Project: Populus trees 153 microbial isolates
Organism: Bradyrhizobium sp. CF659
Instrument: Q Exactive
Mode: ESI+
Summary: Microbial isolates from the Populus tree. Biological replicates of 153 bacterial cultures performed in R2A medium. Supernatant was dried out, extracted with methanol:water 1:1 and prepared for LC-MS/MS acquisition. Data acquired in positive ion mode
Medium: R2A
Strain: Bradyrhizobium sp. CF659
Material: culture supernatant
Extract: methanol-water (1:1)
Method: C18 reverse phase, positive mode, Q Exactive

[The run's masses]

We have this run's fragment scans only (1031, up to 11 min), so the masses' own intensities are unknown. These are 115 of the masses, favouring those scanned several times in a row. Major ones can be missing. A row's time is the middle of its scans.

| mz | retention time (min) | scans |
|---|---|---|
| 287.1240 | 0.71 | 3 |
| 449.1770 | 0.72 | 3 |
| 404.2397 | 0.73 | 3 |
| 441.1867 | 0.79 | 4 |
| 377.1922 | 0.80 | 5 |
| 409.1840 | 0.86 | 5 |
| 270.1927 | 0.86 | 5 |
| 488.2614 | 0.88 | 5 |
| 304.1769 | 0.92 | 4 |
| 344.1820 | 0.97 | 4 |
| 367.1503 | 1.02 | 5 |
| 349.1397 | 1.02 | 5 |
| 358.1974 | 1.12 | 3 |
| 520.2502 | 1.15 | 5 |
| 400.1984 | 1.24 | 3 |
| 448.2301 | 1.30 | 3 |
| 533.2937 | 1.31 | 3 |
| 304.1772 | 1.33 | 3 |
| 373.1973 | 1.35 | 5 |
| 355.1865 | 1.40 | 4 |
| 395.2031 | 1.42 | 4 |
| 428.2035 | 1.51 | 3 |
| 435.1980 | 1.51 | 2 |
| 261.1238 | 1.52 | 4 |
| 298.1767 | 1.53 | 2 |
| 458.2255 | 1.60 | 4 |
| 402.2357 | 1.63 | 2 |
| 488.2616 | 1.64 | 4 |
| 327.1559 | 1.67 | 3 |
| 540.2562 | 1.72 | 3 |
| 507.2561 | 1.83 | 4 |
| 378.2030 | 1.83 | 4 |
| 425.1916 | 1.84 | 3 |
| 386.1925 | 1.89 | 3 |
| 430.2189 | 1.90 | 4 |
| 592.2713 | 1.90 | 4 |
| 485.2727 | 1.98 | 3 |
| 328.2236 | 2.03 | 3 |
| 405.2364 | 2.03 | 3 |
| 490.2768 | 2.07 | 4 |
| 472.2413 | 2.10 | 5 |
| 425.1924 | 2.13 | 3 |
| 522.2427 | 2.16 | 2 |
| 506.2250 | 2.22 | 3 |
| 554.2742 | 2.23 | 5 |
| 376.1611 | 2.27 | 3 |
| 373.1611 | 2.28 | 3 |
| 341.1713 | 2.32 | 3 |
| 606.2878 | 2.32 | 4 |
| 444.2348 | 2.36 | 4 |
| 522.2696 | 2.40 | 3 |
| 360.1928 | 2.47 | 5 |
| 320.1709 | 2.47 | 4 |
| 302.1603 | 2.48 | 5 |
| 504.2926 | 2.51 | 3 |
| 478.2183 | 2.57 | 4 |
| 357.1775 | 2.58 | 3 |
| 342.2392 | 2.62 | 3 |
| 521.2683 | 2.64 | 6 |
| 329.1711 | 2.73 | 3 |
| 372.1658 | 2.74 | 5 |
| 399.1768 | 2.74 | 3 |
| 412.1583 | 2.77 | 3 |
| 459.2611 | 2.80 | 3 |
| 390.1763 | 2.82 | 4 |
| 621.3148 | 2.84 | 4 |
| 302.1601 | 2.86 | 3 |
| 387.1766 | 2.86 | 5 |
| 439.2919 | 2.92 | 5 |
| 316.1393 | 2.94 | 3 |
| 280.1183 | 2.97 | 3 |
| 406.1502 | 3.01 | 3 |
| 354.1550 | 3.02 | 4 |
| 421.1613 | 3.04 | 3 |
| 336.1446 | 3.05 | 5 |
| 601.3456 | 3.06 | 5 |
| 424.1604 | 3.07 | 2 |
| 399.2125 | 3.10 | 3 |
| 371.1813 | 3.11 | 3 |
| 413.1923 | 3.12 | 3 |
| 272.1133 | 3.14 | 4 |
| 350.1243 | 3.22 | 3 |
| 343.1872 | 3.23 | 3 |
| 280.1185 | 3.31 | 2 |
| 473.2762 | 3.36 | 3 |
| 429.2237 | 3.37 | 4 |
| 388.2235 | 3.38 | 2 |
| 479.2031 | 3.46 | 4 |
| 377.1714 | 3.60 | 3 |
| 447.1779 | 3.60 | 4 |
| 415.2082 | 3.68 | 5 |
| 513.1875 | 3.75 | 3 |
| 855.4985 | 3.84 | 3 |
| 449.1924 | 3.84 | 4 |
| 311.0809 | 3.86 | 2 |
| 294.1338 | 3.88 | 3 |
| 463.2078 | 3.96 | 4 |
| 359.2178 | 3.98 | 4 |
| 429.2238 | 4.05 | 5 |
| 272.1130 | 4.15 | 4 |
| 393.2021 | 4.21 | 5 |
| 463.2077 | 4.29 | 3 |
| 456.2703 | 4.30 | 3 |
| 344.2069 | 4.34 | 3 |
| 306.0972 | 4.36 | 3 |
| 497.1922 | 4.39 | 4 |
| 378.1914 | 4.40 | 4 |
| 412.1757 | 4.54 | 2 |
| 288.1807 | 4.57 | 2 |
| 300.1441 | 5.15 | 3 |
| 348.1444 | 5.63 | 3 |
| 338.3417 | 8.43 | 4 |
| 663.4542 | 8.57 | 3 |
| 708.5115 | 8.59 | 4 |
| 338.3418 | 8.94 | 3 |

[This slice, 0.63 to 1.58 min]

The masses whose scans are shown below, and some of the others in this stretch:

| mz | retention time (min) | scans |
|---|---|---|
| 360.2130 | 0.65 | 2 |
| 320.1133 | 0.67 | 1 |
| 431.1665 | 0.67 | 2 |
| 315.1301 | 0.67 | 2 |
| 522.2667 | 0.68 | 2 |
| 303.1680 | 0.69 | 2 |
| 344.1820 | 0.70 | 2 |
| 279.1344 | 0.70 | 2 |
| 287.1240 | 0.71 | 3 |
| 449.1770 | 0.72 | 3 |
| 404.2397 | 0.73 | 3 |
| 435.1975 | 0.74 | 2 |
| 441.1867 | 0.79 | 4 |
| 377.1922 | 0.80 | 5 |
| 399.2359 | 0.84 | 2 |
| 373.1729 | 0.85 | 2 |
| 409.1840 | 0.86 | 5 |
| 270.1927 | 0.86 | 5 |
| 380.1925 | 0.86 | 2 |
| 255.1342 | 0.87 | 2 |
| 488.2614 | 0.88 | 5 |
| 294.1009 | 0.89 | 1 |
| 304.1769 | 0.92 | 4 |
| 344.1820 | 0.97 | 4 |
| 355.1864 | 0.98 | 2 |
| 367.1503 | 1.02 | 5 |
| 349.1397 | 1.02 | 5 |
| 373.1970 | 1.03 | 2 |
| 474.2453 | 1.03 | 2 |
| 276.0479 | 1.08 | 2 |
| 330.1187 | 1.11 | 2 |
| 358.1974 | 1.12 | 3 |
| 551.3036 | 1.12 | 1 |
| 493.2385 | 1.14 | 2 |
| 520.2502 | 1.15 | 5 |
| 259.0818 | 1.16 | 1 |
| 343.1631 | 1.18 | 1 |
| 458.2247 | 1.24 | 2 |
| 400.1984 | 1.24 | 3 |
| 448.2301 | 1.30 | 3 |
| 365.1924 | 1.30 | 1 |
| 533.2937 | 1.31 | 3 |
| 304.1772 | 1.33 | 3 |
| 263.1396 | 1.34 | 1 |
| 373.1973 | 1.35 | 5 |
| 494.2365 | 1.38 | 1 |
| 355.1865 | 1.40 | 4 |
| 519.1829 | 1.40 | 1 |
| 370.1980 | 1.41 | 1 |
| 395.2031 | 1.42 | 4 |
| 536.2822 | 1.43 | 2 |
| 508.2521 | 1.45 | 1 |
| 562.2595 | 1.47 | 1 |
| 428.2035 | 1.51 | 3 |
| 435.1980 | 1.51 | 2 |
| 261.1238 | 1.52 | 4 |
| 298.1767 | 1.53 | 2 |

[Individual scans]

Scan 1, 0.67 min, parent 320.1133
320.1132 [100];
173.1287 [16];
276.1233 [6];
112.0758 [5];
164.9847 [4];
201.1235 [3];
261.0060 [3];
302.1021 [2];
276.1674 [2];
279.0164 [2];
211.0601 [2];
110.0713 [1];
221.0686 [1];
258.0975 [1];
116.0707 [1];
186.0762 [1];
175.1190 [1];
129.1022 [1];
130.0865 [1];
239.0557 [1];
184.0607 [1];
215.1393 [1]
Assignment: Neutral losses: H2O to 302.1021, CO2 to 276.1233. Small ions: 173.1287 C8H17N2O2+, 130.0865 C6H12NO2+, 129.1022 C6H13N2O+, 116.0707 C5H10NO2+, 112.0758 C6H10NO+, 110.0713 C5H8N3+.

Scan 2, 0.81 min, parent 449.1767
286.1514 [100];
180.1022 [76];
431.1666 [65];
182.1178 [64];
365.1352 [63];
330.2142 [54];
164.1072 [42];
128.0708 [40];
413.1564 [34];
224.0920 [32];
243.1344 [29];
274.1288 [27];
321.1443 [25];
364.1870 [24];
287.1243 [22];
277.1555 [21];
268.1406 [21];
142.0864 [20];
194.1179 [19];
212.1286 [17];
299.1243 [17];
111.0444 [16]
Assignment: Likely formula C18H28N2O11 ([M+H]+, ion C18H29N2O11+).
Assigned peaks: 431.1666 C18H27N2O10+ | 413.1564 C18H25N2O9+ | 365.1352 C17H21N2O7+ | 321.1443 C16H21N2O5+ | 299.1243 C13H19N2O6+ | 287.1243 C12H19N2O6+ | 277.1555 C15H21N2O3+ | 274.1288 C12H20NO6+ | 243.1344 C11H19N2O4+ | 224.0920 C11H14NO4+ | 212.1286 C11H18NO3+ | 194.1179 C11H16NO2+ | 182.1178 C10H16NO2+ | 180.1022 C10H14NO2+ | 164.1072 C10H14NO+ | 142.0864 C7H12NO2+ | 128.0708 C6H10NO2+ | 111.0444 C6H7O2+

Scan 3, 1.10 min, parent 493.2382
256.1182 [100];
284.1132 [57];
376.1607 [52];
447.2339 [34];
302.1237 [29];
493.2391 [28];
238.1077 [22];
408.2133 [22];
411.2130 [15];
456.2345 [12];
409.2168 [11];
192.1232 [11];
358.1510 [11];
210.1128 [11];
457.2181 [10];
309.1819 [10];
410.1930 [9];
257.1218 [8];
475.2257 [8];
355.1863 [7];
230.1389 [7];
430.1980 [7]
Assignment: Neutral losses: 2 H2O to 457.2181, CH2O2 to 447.2339.

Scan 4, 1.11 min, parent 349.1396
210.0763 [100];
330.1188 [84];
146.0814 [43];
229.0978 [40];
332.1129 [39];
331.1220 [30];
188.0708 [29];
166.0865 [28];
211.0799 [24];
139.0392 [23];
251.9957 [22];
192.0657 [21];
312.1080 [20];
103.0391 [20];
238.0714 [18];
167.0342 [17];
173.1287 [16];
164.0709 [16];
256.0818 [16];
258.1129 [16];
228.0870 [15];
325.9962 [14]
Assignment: [M+H]+ of C17H20N2O6; a weak lead is O=C(O)CCCC(NC(Cc1c[nH]c2ccccc12)C(=O)O)C(=O)O or something close to it.
Assigned peaks: 332.1129 C17H18NO6+ | 258.1129 C15H16NO3+ | 256.0818 C11H14NO6+ | 238.0714 C11H12NO5+ | 229.0978 C13H13N2O2+ | 228.0870 C10H14NO5+ | 210.0763 C10H12NO4+ | 192.0657 C10H10NO3+ | 188.0708 C11H10NO2+ | 167.0342 C8H7O4+ | 166.0865 C9H12NO2+ | 164.0709 C9H10NO2+ | 146.0814 C6H12NO3+ | 139.0392 C7H7O3+ | 103.0391 C4H7O3+
Structure candidates for C17H20N2O6 [M+H]+, most likely first: O=C(O)CCCC(NC(Cc1c[nH]c2ccccc12)C(=O)O)C(=O)O, p=28% | CC(=O)OC(C)C(NC(Cc1c[nH]c2ccccc12)C(=O)O)C(=O)O, p=5% | other, p=67%

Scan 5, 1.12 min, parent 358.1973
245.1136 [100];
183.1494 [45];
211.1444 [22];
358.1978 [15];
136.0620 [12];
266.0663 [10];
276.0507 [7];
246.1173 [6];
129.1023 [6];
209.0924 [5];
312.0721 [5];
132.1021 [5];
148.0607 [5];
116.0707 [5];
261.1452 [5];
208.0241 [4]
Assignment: [M+H]+ of C16H27N3O6; a weak lead is Ile-Pro-Glu, CCC(C)C(N)C(=O)N1CCCC1C(=O)NC(CCC(=O)O)C(=O)O or something close to it.
Assigned peaks: 358.1978 precursor | 261.1452 C11H21N2O5+ | 245.1136 C10H17N2O5+ | 211.1444 C11H19N2O2+ | 209.0924 C10H13N2O3+ | 183.1494 C10H19N2O+ | 148.0607 C5H10NO4+ | 132.1021 C6H14NO2+ | 129.1023 C6H13N2O+ | 116.0707 C5H10NO2+
Structure candidates for C16H27N3O6 [M+H]+, most likely first: Ile-Pro-Glu, CCC(C)C(N)C(=O)N1CCCC1C(=O)NC(CCC(=O)O)C(=O)O, p=15% | Leu-Pro-Glu, CC(C)CC(N)C(=O)N1CCCC1C(=O)NC(CCC(=O)O)C(=O)O, p=10% | other, p=75%

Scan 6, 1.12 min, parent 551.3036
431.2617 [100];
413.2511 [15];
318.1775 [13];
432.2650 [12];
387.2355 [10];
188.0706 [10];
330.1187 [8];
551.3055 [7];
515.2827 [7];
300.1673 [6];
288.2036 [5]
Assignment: No confident match or formula.

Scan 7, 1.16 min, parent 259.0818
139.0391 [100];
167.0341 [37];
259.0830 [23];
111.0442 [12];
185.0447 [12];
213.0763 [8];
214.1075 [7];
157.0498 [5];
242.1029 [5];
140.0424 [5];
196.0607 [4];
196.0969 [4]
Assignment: Ranked ion formulas (unconfirmed): C11H15O7+, score 0.92. The first would be C11H14O7 as [M+H]+. Assuming C11H15O7+: assigned product ions: 213.0763 C10H13O5+, 185.0447 C8H9O5+, 167.0341 C8H7O4+, 157.0498 C7H9O4+, 139.0391 C7H7O3+, 111.0442 C6H7O2+.

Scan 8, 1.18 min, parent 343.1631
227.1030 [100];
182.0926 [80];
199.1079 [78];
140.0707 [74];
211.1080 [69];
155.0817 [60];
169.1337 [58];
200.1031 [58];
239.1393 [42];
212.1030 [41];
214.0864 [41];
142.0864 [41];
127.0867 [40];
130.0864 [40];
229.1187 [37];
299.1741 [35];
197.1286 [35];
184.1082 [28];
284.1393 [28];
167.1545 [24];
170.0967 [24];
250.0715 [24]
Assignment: Neutral losses: CO2 to 299.1741. Small ions: 170.0967 C12H12N+, 169.1337 C9H17N2O+, 167.1545 C10H19N2+, 155.0817 C7H11N2O2+, 142.0864 C7H12NO2+, 140.0707 C7H10NO2+, 130.0864 C6H12NO2+, 127.0867 C6H11N2O+.

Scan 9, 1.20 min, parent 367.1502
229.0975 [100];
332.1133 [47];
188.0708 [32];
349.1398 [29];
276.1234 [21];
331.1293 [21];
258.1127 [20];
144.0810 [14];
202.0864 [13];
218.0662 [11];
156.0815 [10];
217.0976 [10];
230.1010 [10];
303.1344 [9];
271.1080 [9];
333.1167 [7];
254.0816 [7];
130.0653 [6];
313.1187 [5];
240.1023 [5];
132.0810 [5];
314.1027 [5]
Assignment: [M+H]+ of C17H22N2O7; probably 1-beta-D-Glucopyranosyl-L-tryptophan, NC(Cc1cn(C2OC(CO)C(O)C(O)C2O)c2ccccc12)C(=O)O or a near isomer.
Assigned peaks: 349.1398 C17H21N2O6+ | 332.1133 C17H18NO6+ | 331.1293 C17H19N2O5+ | 314.1027 C17H16NO5+ | 313.1187 C17H17N2O4+ | 303.1344 C16H19N2O4+ | 276.1234 C15H18NO4+ | 271.1080 C15H15N2O3+ | 258.1127 C15H16NO3+ | 254.0816 C15H12NO3+ | 240.1023 C15H14NO2+ | 229.0975 C13H13N2O2+ | 218.0662 C8H12NO6+ | 217.0976 C12H13N2O2+ | 202.0864 C12H12NO2+ | 188.0708 C11H10NO2+ | 156.0815 C11H10N+ | 144.0810 C10H10N+ | 132.0810 C9H10N+ | 130.0653 C9H8N+

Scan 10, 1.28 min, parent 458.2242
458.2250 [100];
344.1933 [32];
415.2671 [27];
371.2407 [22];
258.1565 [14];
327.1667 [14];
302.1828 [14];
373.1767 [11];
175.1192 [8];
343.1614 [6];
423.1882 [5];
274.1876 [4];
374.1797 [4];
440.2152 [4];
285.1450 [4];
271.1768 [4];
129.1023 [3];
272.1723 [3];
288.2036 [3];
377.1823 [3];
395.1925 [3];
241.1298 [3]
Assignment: Neutral losses: H2O + NH3 to 423.1882. Small ions: 129.1023 C6H13N2O+.

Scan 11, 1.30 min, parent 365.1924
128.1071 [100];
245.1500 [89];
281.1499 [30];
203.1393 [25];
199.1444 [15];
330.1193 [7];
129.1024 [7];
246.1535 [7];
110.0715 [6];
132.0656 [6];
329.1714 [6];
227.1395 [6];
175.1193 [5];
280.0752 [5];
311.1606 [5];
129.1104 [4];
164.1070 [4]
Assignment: Likely formula C15H28N2O8 ([M+H]+, ion C15H29N2O8+). This scan alone may not settle the call.
Assigned peaks: 329.1714 C15H25N2O6+ | 311.1606 C15H23N2O5+ | 281.1499 C14H21N2O4+ | 245.1500 C11H21N2O4+ | 227.1395 C11H19N2O3+ | 203.1393 C9H19N2O3+ | 199.1444 C10H19N2O2+ | 164.1070 C10H14NO+ | 132.0656 C5H10NO3+ | 129.1024 C6H13N2O+ | 128.1071 C7H14NO+

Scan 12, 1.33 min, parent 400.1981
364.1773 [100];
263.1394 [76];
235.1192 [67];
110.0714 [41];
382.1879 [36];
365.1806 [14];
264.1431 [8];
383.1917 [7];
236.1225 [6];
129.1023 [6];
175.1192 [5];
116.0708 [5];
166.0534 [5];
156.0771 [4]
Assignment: [M+H]+ of C20H25N5O4; a weak lead is NC(Cc1cnc[nH]1)C(=O)N1CCCC1C(=O)NC(Cc1ccccc1)C(=O)O or something close to it. Likely class: Polypeptides.
Assigned peaks: 382.1879 C20H24N5O3+ | 364.1773 C20H22N5O2+ | 263.1394 C14H19N2O3+ | 235.1192 C11H15N4O2+ | 175.1192 C6H15N4O2+ | 156.0771 C6H10N3O2+ | 129.1023 C6H13N2O+ | 116.0708 C5H10NO2+ | 110.0714 C5H8N3+

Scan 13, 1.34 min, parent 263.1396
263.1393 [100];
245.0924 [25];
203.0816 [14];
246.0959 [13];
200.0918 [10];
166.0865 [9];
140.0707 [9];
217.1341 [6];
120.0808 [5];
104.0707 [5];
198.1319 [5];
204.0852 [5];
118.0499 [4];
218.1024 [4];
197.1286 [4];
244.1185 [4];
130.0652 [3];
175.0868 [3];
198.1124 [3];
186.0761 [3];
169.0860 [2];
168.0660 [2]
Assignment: Ion formula probably C14H19N2O3+.

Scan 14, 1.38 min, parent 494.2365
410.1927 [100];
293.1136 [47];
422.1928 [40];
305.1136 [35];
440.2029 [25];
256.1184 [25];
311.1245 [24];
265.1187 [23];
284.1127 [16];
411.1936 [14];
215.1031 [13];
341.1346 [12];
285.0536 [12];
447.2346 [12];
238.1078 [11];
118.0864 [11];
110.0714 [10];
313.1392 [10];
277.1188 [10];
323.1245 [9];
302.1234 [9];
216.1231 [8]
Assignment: Ion formula probably C20H36N3O11+.
Assigned peaks: 440.2029 C20H30N3O8+ | 422.1928 C20H28N3O7+ | 410.1927 C19H28N3O7+ | 313.1392 C14H21N2O6+ | 302.1234 C13H20NO7+ | 284.1127 C13H18NO6+ | 265.1187 C13H17N2O4+ | 256.1184 C12H18NO5+ | 238.1078 C12H16NO4+ | 216.1231 C10H18NO4+ | 215.1031 C9H15N2O4+ | 118.0864 C5H12NO2+ | 110.0714 C5H8N3+
Structure candidates for C20H35N3O11 [M+H]+, most likely first: CC(C)C(NC(=O)C(CC(=O)O)NC(=O)C(NCC(=O)C(O)C(O)C(O)CO)C(C)C)C(=O)O (in silico), p=13% | other, p=87%

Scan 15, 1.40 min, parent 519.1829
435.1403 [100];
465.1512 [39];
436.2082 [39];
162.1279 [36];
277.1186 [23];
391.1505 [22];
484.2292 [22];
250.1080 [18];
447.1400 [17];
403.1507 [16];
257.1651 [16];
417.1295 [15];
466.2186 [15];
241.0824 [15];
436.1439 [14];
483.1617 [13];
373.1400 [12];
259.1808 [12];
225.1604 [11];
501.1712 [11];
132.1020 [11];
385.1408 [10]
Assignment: Likely metal adduct ion.

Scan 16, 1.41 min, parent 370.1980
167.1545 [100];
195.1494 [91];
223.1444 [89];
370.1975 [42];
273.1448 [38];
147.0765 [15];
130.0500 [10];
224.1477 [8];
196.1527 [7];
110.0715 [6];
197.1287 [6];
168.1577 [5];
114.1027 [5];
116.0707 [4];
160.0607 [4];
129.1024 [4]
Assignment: Likely formula C17H27N3O6 ([M+H]+, ion C17H28N3O6+).
Assigned peaks: 370.1975 precursor | 273.1448 C12H21N2O5+ | 223.1444 C12H19N2O2+ | 197.1287 C10H17N2O2+ | 195.1494 C11H19N2O+ | 167.1545 C10H19N2+ | 160.0607 C6H10NO4+ | 147.0765 C5H11N2O3+ | 130.0500 C5H8NO3+ | 129.1024 C6H13N2O+ | 116.0707 C5H10NO2+ | 114.1027 C5H12N3+ | 110.0715 C5H8N3+

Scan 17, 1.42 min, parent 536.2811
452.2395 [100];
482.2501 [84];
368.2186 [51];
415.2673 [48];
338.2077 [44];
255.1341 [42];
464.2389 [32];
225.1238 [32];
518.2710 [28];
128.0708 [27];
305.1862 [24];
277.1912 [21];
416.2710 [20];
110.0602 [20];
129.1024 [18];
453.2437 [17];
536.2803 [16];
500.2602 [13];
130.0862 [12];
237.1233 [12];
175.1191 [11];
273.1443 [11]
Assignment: Neutral losses: H2O to 518.2710, 2 H2O to 500.2602, 3 H2O to 482.2501. Small ions: 130.0862 C6H12NO2+, 129.1024 C6H13N2O+, 128.0708 C6H10NO2+, 110.0602 C6H8NO+.

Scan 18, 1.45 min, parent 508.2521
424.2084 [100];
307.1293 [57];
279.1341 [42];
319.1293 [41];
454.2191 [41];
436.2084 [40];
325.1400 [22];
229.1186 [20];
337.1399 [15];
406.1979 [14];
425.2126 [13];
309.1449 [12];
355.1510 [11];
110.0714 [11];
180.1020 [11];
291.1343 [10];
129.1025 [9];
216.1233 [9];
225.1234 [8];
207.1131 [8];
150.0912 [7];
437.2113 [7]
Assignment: Ion formula probably C22H34N7O7+. This spectrum alone may not be enough to confirm it.
Assigned peaks: 454.2191 C22H28N7O4+ | 355.1510 C16H23N2O7+ | 337.1399 C16H21N2O6+ | 325.1400 C15H21N2O6+ | 319.1293 C16H19N2O5+ | 309.1449 C15H21N2O5+ | 307.1293 C15H19N2O5+ | 291.1343 C15H19N2O4+ | 279.1341 C14H19N2O4+ | 229.1186 C10H17N2O4+ | 225.1234 C11H17N2O3+ | 216.1233 C10H18NO4+ | 207.1131 C11H15N2O2+ | 180.1020 C10H14NO2+ | 150.0912 C9H12NO+ | 129.1025 C6H13N2O+ | 110.0714 C5H8N3+

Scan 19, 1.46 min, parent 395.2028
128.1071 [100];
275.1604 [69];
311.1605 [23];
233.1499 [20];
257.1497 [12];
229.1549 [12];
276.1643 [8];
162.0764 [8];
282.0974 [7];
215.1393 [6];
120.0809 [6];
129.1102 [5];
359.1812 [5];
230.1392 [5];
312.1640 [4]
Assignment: Ion formula probably C16H31N2O9+. Another ion of the same compound would help confirm this.
Assigned peaks: 359.1812 C16H27N2O7+ | 311.1605 C15H23N2O5+ | 282.0974 C13H16NO6+ | 275.1604 C12H23N2O5+ | 257.1497 C12H21N2O4+ | 233.1499 C10H21N2O4+ | 230.1392 C11H20NO4+ | 229.1549 C11H21N2O3+ | 215.1393 C10H19N2O3+ | 162.0764 C6H12NO4+ | 128.1071 C7H14NO+

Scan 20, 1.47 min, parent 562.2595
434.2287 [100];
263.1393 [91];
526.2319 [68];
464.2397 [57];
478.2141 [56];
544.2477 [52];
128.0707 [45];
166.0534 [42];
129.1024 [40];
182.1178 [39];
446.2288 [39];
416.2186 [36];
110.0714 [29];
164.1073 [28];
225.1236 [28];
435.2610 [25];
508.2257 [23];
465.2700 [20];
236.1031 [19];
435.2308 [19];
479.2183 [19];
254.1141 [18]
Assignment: Neutral losses: H2O to 544.2477. Small ions: 164.1073 C10H14NO+, 129.1024 C6H13N2O+, 128.0707 C6H10NO2+, 110.0714 C5H8N3+. Possible markers: 110.0714 (histidine immonium).

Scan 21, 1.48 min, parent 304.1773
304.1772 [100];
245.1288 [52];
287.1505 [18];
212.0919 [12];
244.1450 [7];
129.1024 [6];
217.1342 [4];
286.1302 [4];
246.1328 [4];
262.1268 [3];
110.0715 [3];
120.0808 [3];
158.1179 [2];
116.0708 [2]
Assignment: [M+H]+ of C15H21N5O2; a weak lead is N=C(N)NCCCC1NC(=O)C(Cc2ccccc2)NC1=O or something close to it. Likely class: Carboxylic acids and derivatives.
Assigned peaks: 304.1772 precursor | 287.1505 C15H19N4O2+ | 245.1288 C14H17N2O2+ | 244.1450 C14H18N3O+ | 217.1342 C13H17N2O+ | 158.1179 C8H16NO2+ | 129.1024 C6H13N2O+ | 116.0708 C5H10NO2+ | 110.0715 C5H8N3+

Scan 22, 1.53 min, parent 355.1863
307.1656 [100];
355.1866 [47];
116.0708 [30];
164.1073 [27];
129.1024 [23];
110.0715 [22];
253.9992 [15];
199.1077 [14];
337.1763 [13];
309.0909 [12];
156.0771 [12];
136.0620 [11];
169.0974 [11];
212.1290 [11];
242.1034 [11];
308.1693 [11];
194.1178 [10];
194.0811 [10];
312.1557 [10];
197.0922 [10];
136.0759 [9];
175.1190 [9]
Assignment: Ion formula probably C17H27N2O6+. Possibly formed in the source.
Assigned peaks: 355.1866 precursor | 337.1763 C17H25N2O5+ | 307.1656 C16H23N2O4+ | 242.1034 C11H16NO5+ | 212.1290 C11H18NO3+ | 199.1077 C9H15N2O3+ | 197.0922 C9H13N2O3+ | 194.1178 C11H16NO2+ | 194.0811 C10H12NO3+ | 169.0974 C8H13N2O2+ | 164.1073 C10H14NO+ | 136.0759 C8H10NO+ | 129.1024 C6H13N2O+ | 116.0708 C5H10NO2+

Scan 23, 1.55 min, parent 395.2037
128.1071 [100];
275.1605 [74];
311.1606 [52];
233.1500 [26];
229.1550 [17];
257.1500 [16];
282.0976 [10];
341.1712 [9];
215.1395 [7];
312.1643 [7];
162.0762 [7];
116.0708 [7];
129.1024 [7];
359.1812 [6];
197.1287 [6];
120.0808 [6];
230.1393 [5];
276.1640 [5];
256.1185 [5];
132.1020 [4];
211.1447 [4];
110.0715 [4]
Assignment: Ranked ion formulas (unconfirmed): C17H35N2O4S2+, score 0.77; C17H27N6O5+, score 0.19. The first would be C17H34N2O4S2 as [M+H]+. Assuming C17H35N2O4S2+: assigned product ions: 359.1812 C17H31N2O2S2+, 341.1712 C17H29N2OS2+, 311.1606 C16H27N2S2+, 282.0976 C14H20NOS2+, 275.1605 C13H27N2S2+, 257.1500 C12H21N2O4+, 233.1500 C10H21N2O4+, 230.1393 C11H20NO4+, 229.1550 C11H21N2O3+, 215.1395 C10H19N2O3+, 211.1447 C11H19N2O2+, 197.1287 C10H17N2O2+, 162.0762 C6H12NO4+, 132.1020 C6H14NO2+, 129.1024 C6H13N2O+, 128.1071 C7H14NO+, 116.0708 C5H10NO2+.

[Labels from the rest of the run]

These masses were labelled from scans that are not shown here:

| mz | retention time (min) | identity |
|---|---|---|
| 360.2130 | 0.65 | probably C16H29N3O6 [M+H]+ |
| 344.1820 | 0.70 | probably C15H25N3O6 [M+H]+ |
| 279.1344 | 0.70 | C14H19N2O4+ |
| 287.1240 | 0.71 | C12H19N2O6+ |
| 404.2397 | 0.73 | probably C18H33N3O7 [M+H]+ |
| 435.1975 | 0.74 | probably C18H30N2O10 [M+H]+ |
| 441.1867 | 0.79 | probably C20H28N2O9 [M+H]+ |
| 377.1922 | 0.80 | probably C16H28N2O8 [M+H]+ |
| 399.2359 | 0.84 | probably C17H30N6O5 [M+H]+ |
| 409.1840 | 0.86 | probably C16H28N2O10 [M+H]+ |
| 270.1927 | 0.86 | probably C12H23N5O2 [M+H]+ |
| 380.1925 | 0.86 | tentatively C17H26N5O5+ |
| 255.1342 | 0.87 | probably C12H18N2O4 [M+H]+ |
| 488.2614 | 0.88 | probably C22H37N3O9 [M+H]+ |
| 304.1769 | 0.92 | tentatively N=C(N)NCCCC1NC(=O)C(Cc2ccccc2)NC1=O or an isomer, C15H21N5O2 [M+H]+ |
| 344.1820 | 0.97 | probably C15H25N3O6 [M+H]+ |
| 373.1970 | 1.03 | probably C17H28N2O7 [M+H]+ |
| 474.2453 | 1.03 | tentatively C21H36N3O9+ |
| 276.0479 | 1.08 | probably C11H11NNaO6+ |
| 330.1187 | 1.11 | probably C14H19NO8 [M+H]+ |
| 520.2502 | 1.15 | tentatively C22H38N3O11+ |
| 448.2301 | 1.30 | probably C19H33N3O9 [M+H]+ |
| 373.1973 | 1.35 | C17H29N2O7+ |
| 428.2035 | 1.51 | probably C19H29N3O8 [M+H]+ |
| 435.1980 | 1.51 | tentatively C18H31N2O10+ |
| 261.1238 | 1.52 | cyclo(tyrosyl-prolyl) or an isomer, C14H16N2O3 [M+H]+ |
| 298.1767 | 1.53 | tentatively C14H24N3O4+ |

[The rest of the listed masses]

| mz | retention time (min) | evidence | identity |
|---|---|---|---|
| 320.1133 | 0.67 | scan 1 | unknown |
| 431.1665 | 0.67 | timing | probably [M+H-H2O]+ of the molecule that gives 449.1770 (C18H28N2O11) |
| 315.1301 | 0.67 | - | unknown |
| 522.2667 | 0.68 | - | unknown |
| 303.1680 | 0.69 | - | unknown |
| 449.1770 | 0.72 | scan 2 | probably C18H28N2O11 [M+H]+ |
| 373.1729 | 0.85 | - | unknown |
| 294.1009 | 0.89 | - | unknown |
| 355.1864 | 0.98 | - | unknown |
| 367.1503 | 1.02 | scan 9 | likely 1-beta-D-Glucopyranosyl-L-tryptophan or an isomer, C17H22N2O7 [M+H]+ |
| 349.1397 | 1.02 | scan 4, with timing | tentatively O=C(O)CCCC(NC(Cc1c[nH]c2ccccc12)C(=O)O)C(=O)O or an isomer, C17H20N2O6 [M+H]+, though it may just be [M+H-H2O]+ of the molecule that gives 367.1503 (likely 1-beta-D-Glucopyranosyl-L-tryptophan or an isomer) |
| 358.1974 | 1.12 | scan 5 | tentatively Ile-Pro-Glu or an isomer, C16H27N3O6 [M+H]+ |
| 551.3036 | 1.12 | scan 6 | unknown |
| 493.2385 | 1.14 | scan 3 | unknown |
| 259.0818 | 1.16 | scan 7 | unknown |
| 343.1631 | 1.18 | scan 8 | unknown |
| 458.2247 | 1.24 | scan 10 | unknown |
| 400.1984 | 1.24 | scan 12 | tentatively NC(Cc1cnc[nH]1)C(=O)N1CCCC1C(=O)NC(Cc1ccccc1)C(=O)O or an isomer, C20H25N5O4 [M+H]+ |
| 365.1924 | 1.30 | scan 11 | probably C15H28N2O8 [M+H]+ |
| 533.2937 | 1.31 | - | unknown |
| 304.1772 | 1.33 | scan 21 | tentatively N=C(N)NCCCC1NC(=O)C(Cc2ccccc2)NC1=O or an isomer, C15H21N5O2 [M+H]+ |
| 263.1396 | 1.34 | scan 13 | tentatively C14H19N2O3+ |
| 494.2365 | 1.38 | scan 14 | tentatively C20H36N3O11+ |
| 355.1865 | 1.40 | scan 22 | tentatively C17H27N2O6+ |
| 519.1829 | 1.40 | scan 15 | probably a metal adduct ion |
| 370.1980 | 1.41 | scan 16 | probably C17H27N3O6 [M+H]+ |
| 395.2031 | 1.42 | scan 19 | tentatively C16H31N2O9+ |
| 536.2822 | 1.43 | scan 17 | unknown |
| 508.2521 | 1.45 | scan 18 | tentatively C22H34N7O7+ |
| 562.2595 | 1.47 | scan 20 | unknown |

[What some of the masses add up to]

- At 0.72 min, 2 masses probably come from one molecule, C18H28N2O11: 449.1770 [M+H]+ and 431.1665 [M+H-H2O]+.